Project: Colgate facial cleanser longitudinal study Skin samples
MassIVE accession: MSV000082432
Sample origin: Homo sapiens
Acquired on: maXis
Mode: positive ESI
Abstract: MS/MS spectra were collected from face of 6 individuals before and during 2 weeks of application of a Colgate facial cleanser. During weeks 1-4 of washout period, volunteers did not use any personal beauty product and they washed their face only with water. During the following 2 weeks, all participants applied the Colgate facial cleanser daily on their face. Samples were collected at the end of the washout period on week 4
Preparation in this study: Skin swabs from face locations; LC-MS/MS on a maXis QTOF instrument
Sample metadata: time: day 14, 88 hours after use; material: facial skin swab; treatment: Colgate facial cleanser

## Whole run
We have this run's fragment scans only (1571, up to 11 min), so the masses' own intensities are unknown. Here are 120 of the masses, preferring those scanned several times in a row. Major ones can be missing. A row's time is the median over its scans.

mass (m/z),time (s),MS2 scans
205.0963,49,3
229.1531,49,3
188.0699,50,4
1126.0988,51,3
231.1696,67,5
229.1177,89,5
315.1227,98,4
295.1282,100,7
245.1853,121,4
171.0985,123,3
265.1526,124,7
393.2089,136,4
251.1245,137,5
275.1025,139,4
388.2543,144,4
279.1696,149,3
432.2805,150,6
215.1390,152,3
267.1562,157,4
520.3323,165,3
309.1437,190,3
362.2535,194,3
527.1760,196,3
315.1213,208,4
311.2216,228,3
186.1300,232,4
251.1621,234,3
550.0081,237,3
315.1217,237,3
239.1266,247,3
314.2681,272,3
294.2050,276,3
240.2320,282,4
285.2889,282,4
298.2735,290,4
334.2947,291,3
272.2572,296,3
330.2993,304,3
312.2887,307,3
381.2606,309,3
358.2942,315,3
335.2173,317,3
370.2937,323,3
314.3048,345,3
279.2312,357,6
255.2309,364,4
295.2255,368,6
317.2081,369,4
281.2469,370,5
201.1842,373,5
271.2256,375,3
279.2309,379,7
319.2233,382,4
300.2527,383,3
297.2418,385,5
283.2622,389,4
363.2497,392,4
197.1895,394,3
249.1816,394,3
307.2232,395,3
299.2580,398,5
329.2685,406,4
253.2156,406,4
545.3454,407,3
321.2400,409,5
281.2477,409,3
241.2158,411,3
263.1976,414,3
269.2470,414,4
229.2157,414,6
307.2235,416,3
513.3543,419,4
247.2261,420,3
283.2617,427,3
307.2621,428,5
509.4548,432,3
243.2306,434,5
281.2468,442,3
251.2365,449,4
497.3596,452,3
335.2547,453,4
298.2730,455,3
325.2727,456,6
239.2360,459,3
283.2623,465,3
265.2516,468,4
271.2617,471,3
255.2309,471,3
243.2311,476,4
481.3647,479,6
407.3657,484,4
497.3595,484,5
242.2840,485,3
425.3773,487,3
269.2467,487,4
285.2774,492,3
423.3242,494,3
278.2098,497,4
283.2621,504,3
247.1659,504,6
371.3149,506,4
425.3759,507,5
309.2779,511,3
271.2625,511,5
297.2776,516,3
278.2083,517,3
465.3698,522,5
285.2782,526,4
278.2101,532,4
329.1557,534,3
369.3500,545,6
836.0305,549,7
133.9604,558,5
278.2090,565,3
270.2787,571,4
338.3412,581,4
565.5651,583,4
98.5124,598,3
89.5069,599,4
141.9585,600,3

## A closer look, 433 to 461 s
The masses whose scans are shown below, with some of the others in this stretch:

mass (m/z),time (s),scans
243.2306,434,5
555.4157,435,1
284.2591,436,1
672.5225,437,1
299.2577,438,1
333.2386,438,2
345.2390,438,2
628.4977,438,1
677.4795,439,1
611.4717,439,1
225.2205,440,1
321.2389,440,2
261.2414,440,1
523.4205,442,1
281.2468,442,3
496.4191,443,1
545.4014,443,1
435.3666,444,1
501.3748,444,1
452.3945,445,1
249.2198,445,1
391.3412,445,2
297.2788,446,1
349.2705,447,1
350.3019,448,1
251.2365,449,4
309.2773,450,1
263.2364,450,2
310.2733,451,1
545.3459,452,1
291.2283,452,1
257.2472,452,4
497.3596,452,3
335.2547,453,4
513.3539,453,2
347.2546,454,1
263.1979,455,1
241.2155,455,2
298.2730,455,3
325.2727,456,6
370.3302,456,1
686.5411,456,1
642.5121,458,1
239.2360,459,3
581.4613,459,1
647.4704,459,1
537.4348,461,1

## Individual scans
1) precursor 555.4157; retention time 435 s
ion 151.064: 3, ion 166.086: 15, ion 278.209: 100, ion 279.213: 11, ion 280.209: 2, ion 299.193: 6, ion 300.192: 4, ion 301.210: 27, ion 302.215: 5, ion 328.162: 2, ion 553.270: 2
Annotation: [2M+H]+ of C17H27NO2, probably 2-Ethylhexyl 4-(dimethylamino)benzoate, CCCCC(CC)COC(=O)c1ccc(N(C)C)cc1. Another ion of the same compound would help confirm this. Confidence 0.77.
Assigned peaks: 166.086 C9H12NO2+ (piece *OC(=O)c1ccc(N(C)C)cc1) | 278.209 C17H28NO2+ | 301.210 C15H29N2O4+

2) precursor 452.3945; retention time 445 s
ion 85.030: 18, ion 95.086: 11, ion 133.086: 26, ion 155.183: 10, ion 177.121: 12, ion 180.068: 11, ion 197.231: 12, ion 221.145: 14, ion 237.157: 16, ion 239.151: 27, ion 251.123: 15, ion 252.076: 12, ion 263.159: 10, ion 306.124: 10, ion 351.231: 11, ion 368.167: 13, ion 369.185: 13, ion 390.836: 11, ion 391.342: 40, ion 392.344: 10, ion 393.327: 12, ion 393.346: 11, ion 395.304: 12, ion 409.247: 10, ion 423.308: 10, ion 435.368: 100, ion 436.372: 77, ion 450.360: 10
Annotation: Ion formula C24H54NO6+; adduct and structure open. This scan alone may not settle the call.

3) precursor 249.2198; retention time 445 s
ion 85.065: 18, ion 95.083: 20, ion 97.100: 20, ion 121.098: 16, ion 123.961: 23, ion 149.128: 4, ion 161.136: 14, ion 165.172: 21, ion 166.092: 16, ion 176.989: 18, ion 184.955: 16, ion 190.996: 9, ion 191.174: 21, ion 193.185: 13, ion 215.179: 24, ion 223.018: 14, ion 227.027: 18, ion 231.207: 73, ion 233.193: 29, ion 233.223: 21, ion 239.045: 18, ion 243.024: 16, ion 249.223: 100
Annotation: Ion formula probably C17H29O+. This scan alone may not settle the call. Much of the strong signal is not assigned to this ion.

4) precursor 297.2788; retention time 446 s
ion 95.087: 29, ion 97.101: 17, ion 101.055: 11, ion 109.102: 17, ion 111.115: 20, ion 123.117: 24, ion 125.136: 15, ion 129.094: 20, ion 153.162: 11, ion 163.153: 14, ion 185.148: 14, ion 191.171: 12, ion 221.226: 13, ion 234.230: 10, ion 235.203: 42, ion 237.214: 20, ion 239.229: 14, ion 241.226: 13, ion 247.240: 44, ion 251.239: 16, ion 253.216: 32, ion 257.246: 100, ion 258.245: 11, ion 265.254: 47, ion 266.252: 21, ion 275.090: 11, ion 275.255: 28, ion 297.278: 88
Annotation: Ion formula probably C19H37O2+. Confidence 0.79.
Assigned peaks: 95.087 C7H11+ | 97.101 C7H13+ | 111.115 C8H15+ loss of C11H22O2 | 123.117 C9H15+ loss of C10H22O2 | 153.162 C11H21+ loss of C8H16O2 | 221.226 C16H29+ loss of C3H8O2 | 235.203 C16H27O+ | 247.240 C18H31+ | 253.216 C16H29O2+ loss of C3H8 | 257.246 C16H33O2+ loss of C3H4 | 265.254 C18H33O+ loss of CH4O | 297.278 C19H37O2+ precursor

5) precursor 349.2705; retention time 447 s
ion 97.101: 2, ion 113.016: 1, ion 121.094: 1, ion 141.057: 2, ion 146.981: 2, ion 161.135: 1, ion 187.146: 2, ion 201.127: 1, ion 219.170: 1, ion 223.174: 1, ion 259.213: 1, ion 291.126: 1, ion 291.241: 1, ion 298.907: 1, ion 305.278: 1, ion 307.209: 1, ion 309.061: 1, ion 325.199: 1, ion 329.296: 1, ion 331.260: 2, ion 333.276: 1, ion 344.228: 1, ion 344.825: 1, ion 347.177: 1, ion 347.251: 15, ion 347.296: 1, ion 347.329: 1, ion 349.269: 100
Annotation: Ion formula probably C20H38NaO3+. Another ion of the same compound would help confirm this.

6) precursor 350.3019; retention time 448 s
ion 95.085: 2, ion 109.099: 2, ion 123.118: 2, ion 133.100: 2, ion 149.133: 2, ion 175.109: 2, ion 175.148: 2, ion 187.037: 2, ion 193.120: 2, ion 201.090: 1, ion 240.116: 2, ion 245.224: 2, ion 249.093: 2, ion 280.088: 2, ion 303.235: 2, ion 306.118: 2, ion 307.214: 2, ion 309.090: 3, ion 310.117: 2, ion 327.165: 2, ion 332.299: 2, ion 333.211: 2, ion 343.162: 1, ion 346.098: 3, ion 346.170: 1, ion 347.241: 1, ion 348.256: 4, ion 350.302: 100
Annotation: Ion formula probably C22H40NO2+. This scan alone may not settle the call.

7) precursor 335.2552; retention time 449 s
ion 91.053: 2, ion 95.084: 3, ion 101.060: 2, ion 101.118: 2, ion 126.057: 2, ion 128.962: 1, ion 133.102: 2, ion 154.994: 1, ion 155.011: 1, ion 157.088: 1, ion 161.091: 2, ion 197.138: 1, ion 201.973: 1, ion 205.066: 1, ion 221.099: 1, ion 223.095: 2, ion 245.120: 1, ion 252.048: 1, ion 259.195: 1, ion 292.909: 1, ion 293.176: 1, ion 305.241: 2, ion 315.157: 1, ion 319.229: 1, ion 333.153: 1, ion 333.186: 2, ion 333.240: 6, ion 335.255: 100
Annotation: Ion formula probably C21H35O3+. This scan alone may not settle the call.

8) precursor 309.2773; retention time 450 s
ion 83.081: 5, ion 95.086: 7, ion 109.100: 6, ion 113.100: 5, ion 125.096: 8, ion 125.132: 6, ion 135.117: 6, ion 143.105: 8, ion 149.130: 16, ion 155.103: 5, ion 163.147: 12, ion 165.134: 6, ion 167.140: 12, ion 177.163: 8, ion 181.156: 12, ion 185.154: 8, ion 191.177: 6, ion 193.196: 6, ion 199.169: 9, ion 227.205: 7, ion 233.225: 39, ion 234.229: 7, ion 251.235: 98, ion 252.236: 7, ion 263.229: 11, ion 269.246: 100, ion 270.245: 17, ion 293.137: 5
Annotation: Ion C20H37O2+, likely [M+H]+ of C20H36O2; structure open. This scan alone may not settle the call. Confidence 0.78.
Assigned peaks: 95.086 C7H11+ | 109.100 C8H13+ | 125.096 C8H13O+ loss of C12H24O | 125.132 C9H17+ loss of C11H20O2 | 135.117 C10H15+ loss of C10H22O2 | 163.147 C12H19+ loss of C8H18O2 | 177.163 C13H21+ loss of C7H16O2 | 185.154 C11H21O2+ loss of C9H16 | 193.196 C14H25+ loss of C6H12O2 | 199.169 C12H23O2+ loss of C8H14 | 233.225 C17H29+ loss of C3H8O2 | 251.235 C17H31O+ loss of C3H6O | 269.246 C17H33O2+ loss of C3H4

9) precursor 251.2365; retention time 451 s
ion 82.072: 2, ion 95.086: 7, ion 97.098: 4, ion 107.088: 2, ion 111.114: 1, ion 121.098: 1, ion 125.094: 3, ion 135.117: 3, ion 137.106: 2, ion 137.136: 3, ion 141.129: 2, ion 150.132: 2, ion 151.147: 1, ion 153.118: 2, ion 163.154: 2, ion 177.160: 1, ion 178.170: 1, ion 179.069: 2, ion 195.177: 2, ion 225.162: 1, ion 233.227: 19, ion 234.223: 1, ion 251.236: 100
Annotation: Ion C17H31O+, likely [M+H]+ of C17H30O; structure open. Confidence 0.81.
Assigned peaks: 95.086 C7H11+ loss of C10H20O | 135.117 C10H15+ loss of C7H16O | 151.147 C11H19+ loss of C6H12O | 233.227 C17H29+ loss of H2O | 251.236 C17H31O+ precursor

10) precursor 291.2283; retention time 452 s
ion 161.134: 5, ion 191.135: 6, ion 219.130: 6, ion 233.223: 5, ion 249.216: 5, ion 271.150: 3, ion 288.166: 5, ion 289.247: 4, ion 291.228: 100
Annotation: Ion formula C17H32NaO2+; adduct and structure open. Another ion of the same compound would help confirm this.

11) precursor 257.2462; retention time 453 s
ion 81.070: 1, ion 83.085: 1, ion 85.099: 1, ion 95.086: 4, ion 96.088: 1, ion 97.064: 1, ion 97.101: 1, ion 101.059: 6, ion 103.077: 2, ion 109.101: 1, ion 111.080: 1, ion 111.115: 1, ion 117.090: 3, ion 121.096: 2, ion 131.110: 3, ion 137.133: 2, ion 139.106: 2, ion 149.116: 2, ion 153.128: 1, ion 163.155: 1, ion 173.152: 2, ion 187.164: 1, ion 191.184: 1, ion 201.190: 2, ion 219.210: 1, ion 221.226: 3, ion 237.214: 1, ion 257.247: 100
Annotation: Ion formula C16H33O2+; adduct and structure open.

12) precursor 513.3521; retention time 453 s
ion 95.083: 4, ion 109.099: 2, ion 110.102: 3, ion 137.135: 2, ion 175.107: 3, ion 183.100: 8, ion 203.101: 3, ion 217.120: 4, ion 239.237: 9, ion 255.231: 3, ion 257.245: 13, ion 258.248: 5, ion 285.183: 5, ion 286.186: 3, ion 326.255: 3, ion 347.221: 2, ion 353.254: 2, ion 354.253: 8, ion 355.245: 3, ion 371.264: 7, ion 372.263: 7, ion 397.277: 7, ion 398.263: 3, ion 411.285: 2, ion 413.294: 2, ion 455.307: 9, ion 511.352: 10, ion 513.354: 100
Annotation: Ion formula probably C30H50NaO5+. This scan alone may not settle the call.

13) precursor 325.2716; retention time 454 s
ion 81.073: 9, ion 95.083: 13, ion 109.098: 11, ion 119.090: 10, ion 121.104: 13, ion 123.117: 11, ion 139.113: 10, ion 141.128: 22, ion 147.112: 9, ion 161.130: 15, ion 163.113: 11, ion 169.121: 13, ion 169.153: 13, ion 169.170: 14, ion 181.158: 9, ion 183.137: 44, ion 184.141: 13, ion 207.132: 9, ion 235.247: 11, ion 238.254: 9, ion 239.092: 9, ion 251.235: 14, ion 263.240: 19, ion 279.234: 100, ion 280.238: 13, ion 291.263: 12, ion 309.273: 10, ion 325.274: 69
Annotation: Ion formula C20H37O3+; adduct and structure open. This scan alone may not settle the call.

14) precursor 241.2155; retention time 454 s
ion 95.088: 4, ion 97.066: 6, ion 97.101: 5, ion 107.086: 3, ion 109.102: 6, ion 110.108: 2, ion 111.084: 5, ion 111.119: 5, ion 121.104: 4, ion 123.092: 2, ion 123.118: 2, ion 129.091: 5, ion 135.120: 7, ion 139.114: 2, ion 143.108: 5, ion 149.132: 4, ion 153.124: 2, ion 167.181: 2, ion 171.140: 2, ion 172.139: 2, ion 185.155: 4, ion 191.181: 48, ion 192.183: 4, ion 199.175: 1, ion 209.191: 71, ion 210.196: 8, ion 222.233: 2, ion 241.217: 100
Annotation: Ion C15H29O2+, likely [M+H]+ of C15H28O2; structure open. This scan alone may not settle the call. Confidence 0.72.
Assigned peaks: 97.101 C7H13+ loss of C8H16O2 | 107.086 C8H11+ | 109.102 C8H13+ loss of C7H16O2 | 129.091 C7H13O2+ loss of C8H16 | 191.181 C14H23+ | 209.191 C14H25O+ loss of CH4O | 241.217 C15H29O2+ precursor

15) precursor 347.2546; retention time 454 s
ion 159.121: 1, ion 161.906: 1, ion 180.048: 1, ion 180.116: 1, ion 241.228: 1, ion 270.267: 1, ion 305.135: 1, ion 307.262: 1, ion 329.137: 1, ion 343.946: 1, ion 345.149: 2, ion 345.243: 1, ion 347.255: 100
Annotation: Ion formula C20H36NaO3+; adduct and structure open. Another ion of the same compound would help confirm this.

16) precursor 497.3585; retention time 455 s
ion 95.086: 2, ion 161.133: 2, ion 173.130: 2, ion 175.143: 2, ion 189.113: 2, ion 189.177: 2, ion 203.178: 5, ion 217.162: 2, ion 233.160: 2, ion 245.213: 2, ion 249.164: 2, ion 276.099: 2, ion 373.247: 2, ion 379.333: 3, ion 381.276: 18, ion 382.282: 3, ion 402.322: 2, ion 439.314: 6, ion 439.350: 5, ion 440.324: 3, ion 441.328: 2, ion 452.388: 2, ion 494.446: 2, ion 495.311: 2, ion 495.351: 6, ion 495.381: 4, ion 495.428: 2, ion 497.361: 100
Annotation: Fragments with one fitting formula: 161.133 C12H17+, 95.086 C7H11+.

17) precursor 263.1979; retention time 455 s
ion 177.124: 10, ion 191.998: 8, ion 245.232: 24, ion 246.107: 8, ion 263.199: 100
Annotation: Appears at about the same time as scan 14, and together they fit one molecule, C15H28O2, as [M+H]+ there and [M+Na]+ here. So this ion is probably C15H28NaO2+.

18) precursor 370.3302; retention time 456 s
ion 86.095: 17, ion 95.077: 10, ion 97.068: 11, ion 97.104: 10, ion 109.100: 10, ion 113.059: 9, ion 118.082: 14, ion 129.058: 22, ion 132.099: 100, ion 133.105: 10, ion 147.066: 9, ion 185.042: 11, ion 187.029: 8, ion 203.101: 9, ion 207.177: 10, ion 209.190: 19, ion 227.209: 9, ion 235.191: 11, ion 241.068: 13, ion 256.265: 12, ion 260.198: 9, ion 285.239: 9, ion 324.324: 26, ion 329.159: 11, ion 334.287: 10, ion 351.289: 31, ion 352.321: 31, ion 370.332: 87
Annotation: Ion formula C22H44NO3+; adduct and structure open.

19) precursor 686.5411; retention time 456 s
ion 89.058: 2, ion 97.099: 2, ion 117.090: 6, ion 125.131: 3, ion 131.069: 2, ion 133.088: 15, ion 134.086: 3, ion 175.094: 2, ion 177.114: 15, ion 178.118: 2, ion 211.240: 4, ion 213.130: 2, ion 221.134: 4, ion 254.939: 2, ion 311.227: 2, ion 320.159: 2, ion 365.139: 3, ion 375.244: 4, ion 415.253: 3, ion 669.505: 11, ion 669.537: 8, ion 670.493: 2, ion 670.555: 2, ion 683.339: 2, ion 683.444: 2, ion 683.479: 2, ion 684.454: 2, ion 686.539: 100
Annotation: Ion formula probably C35H76NO11+.

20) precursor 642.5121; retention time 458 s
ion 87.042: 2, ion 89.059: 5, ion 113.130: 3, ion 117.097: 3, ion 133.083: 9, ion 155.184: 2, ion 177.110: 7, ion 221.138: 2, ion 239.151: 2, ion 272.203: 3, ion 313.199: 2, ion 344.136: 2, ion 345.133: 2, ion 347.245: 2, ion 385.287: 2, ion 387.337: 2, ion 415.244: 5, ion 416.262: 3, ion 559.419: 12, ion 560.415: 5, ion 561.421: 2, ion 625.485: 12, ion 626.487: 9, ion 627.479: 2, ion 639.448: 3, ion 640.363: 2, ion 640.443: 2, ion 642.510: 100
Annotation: Ion formula probably C33H72NO10+.

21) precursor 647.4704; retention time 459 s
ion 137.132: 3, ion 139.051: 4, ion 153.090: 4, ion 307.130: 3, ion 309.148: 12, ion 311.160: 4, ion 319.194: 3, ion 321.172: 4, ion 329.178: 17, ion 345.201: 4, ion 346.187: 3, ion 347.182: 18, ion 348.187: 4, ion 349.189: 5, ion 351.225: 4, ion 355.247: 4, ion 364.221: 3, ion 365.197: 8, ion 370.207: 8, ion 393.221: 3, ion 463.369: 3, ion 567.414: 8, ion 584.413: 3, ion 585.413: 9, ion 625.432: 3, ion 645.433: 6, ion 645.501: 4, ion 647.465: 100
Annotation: Ion formula C33H68NaO10+; adduct and structure open. Another ion of the same compound would help confirm this.

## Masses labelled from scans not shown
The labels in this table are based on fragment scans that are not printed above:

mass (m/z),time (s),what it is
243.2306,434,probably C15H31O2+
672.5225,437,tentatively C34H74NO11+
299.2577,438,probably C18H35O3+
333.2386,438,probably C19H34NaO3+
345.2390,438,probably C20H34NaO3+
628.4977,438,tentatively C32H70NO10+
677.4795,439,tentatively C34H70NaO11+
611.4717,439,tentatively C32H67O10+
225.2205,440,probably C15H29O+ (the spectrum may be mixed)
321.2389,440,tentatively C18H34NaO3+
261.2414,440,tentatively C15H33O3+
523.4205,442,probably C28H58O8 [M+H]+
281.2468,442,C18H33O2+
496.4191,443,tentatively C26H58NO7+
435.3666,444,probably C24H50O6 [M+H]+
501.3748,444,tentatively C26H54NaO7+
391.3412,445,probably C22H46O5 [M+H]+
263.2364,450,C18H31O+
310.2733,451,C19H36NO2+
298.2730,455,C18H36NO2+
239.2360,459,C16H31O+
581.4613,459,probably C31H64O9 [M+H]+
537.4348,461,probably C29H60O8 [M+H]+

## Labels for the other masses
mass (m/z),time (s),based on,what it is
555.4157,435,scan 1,"likely 2-Ethylhexyl 4-(dimethylamino)benzoate, C17H27NO2 [2M+H]+"
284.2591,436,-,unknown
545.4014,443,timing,probably [M+Na]+ of the molecule that gives 523.4205 (C28H58O8)
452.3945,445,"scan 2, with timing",probably [M+NH4]+ of the molecule that gives 435.3666 (C24H50O6)
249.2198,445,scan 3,tentatively C17H29O+ (the spectrum may be mixed)
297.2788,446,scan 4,tentatively C19H37O2+
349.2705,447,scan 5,tentatively C20H38NaO3+
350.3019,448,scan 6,tentatively C22H40NO2+
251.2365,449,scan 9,probably C17H30O [M+H]+
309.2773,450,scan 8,"probably C20H36O2 [M+H]+, in a PEG-type series, so probably a contaminant"
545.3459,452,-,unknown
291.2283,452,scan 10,probably C17H32NaO2+
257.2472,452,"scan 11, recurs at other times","probably C16H33O2+ (perhaps background, or a peak's tail)"
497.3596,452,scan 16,unknown
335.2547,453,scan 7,tentatively C21H35O3+
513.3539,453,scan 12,tentatively C30H50NaO5+
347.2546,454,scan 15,probably C20H36NaO3+
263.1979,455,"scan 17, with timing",probably [M+Na]+ of the molecule that gives 241.2155 (C15H28O2)
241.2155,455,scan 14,probably C15H28O2 [M+H]+
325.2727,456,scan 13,probably C20H37O3+
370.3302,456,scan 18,probably C22H44NO3+
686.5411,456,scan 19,tentatively C35H76NO11+
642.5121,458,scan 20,tentatively C33H72NO10+
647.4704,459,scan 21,probably C33H68NaO10+

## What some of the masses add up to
- At 442 s, 2 masses probably come from one molecule, C28H58O8: 523.4205 [M+H]+ and 545.4014 [M+Na]+.
- At 444 s, 2 masses probably come from one molecule, C24H50O6: 435.3666 [M+H]+ and 452.3945 [M+NH4]+.
- At 455 s, 2 masses probably come from one molecule, C15H28O2: 241.2155 [M+H]+ and 263.1979 [M+Na]+.